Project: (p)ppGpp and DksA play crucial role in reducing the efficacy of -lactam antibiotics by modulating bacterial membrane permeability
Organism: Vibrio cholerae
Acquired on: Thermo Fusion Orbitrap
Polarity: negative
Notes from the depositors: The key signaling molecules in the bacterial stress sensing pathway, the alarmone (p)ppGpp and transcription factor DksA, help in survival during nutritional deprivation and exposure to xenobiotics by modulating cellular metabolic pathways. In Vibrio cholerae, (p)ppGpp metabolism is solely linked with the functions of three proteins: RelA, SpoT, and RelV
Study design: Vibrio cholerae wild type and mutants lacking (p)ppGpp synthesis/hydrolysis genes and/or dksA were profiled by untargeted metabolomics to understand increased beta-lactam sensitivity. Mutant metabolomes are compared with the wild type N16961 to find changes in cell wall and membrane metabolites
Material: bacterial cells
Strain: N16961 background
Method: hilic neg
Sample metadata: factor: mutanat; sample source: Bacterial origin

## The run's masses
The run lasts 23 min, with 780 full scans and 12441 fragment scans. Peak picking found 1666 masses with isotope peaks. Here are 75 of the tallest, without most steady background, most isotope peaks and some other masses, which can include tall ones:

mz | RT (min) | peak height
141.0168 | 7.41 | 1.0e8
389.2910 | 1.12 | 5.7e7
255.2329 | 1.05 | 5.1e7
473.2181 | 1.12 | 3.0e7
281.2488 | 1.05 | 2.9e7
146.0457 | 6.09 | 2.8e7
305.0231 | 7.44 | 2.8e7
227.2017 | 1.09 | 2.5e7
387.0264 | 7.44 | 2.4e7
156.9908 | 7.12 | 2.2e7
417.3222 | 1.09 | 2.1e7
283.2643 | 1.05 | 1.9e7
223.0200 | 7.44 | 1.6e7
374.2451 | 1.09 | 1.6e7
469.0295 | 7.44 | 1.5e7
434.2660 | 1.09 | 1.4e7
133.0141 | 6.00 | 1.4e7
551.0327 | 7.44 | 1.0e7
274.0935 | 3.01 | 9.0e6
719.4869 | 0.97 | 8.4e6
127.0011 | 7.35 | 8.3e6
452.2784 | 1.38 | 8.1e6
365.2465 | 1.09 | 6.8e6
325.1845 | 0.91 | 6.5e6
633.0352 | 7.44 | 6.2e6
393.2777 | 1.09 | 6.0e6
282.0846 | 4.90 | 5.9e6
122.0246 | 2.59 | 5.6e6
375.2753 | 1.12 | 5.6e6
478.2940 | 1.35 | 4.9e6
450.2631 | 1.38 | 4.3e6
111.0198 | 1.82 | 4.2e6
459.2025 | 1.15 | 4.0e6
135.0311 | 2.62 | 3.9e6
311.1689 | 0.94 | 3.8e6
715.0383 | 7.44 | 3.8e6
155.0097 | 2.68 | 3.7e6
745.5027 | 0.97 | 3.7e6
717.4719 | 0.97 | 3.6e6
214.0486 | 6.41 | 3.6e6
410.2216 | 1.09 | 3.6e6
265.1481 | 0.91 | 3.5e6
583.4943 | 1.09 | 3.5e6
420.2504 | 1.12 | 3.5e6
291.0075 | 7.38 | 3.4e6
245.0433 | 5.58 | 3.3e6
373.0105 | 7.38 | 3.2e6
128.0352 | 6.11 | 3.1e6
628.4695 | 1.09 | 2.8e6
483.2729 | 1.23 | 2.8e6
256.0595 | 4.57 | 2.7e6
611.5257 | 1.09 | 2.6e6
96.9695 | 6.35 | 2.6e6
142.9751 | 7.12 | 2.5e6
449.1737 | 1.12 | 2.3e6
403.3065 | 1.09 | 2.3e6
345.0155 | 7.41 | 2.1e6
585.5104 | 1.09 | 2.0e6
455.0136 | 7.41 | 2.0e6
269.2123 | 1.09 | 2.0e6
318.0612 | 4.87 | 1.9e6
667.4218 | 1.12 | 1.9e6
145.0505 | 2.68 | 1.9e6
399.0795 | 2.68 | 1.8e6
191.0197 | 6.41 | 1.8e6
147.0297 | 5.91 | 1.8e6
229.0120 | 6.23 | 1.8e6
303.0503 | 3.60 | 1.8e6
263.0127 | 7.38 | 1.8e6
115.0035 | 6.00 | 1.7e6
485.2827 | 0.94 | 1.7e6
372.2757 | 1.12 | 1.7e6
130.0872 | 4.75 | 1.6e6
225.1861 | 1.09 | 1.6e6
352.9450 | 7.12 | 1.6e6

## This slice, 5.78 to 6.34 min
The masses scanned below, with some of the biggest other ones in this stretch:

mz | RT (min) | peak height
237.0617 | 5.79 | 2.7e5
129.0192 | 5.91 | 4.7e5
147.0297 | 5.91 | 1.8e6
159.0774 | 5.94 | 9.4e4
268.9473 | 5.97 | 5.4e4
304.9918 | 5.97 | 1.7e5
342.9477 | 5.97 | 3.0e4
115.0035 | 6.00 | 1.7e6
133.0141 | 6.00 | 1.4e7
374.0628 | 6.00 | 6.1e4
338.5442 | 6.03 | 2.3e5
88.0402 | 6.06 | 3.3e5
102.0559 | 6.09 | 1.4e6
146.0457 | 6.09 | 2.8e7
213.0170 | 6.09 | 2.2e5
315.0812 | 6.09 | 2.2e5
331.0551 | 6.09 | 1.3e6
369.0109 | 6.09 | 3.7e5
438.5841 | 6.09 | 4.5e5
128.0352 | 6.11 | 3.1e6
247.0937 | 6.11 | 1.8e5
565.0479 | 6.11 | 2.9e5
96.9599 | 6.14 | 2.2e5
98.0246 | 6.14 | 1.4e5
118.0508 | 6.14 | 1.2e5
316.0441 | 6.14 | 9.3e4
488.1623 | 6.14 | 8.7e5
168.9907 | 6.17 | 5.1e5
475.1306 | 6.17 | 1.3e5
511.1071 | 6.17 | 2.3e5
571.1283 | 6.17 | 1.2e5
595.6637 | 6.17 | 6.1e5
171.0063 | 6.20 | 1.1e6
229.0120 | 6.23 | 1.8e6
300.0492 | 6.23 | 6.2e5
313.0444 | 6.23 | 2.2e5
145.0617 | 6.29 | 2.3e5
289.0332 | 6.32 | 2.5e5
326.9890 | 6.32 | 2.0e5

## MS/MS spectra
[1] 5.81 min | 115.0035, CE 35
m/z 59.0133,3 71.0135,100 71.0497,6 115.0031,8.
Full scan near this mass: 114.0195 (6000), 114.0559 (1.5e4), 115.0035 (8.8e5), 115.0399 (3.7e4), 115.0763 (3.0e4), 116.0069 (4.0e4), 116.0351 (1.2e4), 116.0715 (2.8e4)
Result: Likely formula C4H4O4 ([M-H]-, ion C4H3O4-).
Possible structures for C4H4O4 [M-H]- (probability):
- Fumaric acid, O=C(O)C=CC(=O)O, p=0.41
- other, p=0.59
Peak formulas, by exact mass:
- 115.0031 precursor
- 71.0135 C3H3O2- (loss of CO2)

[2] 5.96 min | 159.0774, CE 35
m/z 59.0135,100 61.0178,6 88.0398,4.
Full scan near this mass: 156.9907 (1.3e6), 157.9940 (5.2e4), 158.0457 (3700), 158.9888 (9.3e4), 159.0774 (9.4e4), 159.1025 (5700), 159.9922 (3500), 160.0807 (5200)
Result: Composition C6H11N2O3-; not identified further.
Peak formulas, by exact mass:
- 88.0398 C3H6NO2- (loss of C3H5NO)
- 59.0135 C2H3O2-

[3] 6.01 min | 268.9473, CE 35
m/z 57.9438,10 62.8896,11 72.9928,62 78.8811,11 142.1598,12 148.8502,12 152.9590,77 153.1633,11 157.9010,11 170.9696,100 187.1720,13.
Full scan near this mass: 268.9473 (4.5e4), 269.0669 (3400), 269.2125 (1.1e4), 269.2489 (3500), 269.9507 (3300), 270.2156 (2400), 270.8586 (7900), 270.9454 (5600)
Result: Neutral losses: H3PO4 to 170.9696. Formula: undetermined. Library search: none.

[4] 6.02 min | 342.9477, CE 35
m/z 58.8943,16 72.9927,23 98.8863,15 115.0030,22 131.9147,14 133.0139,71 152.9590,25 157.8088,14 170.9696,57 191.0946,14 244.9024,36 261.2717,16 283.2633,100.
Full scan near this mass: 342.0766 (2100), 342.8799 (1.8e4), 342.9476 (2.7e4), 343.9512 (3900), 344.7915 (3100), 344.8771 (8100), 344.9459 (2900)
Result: Possibly a dimer of the ion at 170.9696. Formula: undetermined. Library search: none.

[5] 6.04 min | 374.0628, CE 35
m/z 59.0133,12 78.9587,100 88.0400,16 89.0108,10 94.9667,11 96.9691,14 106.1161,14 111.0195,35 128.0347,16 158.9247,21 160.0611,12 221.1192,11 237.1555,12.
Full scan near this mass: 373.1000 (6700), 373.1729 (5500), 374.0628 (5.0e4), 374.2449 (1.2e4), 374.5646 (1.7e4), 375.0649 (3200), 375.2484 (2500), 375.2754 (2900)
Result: Formula: undetermined. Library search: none.

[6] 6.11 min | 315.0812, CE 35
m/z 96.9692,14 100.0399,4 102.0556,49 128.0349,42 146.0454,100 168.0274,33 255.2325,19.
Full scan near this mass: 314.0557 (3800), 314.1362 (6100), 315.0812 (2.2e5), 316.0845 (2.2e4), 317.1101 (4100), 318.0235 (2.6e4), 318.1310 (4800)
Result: Composition C10H16N2NaO8-; not identified further. Likely class: Carboxylic acids and derivatives. Another ion of the same compound would help confirm this.
Peak formulas, by exact mass:
- 168.0274 C5H7NNaO4-
- 146.0454 C5H8NO4-
- 128.0349 C5H6NO3-
- 102.0556 C4H8NO2-
- 100.0399 C4H6NO2-

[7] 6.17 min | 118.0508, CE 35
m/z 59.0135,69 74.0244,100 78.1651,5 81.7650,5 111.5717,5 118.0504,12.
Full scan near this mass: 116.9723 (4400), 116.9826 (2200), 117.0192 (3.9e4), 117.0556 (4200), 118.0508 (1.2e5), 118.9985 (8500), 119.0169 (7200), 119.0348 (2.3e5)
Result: Likely formula C4H9NO3 ([M-H]-, ion C4H8NO3-).
Possible structures for C4H9NO3 [M-H]- (probability):
- N-hydroxy-N-(1-hydroxyethyl)acetamide, CC(=O)N(O)C(C)O, p=0.06
- N,3-dihydroxybutanamide, CC(O)CC(=O)NO, p=0.05
- 3-nitro-2-butanol, CC(O)C(C)[N+](=O)[O-], p=0.03
- other, p=0.86
Peak formulas, by exact mass:
- 118.0504 precursor
- 74.0244 C2H4NO2- (loss of C2H4O)
- 59.0135 C2H3O2- (loss of C2H5NO)

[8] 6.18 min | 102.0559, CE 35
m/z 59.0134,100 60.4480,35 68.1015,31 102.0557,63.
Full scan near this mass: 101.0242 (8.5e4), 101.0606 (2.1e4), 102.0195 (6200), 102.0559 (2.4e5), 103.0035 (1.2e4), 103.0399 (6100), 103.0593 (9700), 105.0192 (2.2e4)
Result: Likely formula C4H9NO2 ([M-H]-, ion C4H8NO2-). This scan alone may not settle the call.
Peak formulas, by exact mass:
- 102.0557 precursor
- 59.0134 C2H3O2- (loss of C2H5N)

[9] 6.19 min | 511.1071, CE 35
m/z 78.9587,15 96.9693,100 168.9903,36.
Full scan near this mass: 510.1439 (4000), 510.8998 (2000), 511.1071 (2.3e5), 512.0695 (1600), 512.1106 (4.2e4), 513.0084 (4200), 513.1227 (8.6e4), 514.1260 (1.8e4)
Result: Likely formula C15H29O17P ([M-H]-, ion C15H28O17P-).
Peak formulas, by exact mass:
- 168.9903 C3H6O6P-
- 96.9693 H2O4P-
- 78.9587 O3P-

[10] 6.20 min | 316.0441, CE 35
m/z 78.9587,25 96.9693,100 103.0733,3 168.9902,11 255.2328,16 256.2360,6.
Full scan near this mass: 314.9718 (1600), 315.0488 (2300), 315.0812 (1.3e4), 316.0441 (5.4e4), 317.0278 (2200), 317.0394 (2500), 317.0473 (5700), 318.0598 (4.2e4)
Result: Likely formula C8H16NO10P ([M-H]-, ion C8H15NO10P-).
Peak formulas, by exact mass:
- 168.9902 C3H6O6P-
- 96.9693 H2O4P-
- 78.9587 O3P-

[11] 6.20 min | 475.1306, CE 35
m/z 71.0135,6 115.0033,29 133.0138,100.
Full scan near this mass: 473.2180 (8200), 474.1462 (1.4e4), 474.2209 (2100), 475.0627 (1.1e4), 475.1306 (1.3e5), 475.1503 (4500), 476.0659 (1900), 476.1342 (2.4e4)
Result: Ion formula probably C16H27O16-.
Peak formulas, by exact mass:
- 133.0138 C4H5O5-
- 115.0033 C4H3O4-
- 71.0135 C3H3O2-

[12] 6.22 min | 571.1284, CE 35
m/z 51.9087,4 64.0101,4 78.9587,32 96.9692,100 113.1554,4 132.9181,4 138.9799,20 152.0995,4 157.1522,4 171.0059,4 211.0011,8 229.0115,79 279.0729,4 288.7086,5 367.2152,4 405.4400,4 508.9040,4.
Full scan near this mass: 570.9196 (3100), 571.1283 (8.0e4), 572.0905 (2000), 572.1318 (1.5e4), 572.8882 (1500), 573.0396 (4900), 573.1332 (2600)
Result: Ion formula probably C17H32O19P-. Another ion of the same compound would help confirm this.
Peak formulas, by exact mass:
- 229.0115 C5H10O8P-
- 211.0011 C5H8O7P-
- 171.0059 C3H8O6P-
- 138.9799 C2H4O5P-
- 96.9692 H2O4P-
- 78.9587 O3P-

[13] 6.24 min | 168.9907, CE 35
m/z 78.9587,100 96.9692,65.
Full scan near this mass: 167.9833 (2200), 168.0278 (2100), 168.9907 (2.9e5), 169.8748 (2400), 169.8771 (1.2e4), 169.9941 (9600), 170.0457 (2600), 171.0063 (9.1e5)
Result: Tentatively Glyceraldehyde 3-phosphate, O=CC(O)COP(=O)(O)O (C3H7O6P, [M-H]-).
Possible structures for C3H7O6P [M-H]- (probability):
- Glyceraldehyde 3-phosphate, O=CC(O)COP(=O)(O)O, p=0.61
- other, p=0.39
Peak formulas, by exact mass:
- 96.9692 H2O4P- (loss of C3H4O2)
- 78.9587 O3P- (loss of C3H6O3)

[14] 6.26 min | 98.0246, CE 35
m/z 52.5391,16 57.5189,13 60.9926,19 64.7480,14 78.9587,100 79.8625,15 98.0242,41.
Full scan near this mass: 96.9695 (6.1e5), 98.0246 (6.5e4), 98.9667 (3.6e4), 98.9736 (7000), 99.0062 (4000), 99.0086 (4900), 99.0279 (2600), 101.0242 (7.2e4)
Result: Ion formula probably C4H4NO2-. May be an in-source fragment. Much of the strong signal is not assigned to this ion.

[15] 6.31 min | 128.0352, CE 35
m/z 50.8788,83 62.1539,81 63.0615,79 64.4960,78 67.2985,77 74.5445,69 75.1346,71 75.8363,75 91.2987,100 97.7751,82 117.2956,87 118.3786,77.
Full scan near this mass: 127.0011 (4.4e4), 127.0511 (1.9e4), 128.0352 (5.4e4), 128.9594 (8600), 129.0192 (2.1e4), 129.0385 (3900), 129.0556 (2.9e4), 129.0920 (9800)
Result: Composition C5H6NO3-; not identified further. This scan alone may not settle the call. Much of the strong signal is not assigned to this ion.

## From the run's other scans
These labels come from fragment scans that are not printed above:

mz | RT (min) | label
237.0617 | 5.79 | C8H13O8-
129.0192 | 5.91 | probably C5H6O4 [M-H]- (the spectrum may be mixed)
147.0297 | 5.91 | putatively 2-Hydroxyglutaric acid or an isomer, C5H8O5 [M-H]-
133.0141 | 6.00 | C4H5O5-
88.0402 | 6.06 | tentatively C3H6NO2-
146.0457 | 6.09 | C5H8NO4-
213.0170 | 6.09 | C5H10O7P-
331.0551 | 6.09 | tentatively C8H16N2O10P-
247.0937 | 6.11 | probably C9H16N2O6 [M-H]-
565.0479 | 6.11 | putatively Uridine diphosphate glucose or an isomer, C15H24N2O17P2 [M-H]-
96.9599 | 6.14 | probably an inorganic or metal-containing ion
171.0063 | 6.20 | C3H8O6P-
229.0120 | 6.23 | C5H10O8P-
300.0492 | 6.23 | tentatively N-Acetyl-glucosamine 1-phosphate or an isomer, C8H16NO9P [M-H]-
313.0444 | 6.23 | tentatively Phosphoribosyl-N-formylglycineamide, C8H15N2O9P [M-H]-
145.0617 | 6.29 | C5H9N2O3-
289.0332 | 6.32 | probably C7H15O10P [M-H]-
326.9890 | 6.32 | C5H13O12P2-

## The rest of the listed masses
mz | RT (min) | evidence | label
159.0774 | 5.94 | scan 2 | C6H11N2O3-
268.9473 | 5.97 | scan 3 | no label
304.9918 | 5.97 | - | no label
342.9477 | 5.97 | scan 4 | no label
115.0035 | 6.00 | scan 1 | probably C4H4O4 [M-H]-
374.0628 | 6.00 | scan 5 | no label
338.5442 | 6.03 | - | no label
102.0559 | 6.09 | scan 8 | probably C4H9NO2 [M-H]-
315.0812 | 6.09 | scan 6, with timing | probably [M-H+HCOONa]- of the molecule that gives 247.0937 (C9H16N2O6)
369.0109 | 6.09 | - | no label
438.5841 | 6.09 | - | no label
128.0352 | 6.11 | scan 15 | probably C5H6NO3- (the spectrum may be mixed)
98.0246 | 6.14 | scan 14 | tentatively C4H4NO2- (the spectrum may be mixed)
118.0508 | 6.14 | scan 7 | probably C4H9NO3 [M-H]-
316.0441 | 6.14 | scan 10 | probably C8H16NO10P [M-H]-
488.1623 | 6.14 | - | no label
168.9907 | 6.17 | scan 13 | tentatively Glyceraldehyde 3-phosphate, C3H7O6P [M-H]-
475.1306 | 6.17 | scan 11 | tentatively C16H27O16-
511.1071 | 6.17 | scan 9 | probably C15H29O17P [M-H]-
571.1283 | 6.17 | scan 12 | tentatively C17H32O19P-
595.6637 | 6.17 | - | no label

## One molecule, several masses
- At 6.11 min, 2 masses probably come from one molecule, C9H16N2O6: 247.0937 [M-H]- and 315.0812 [M-H+HCOONa]-.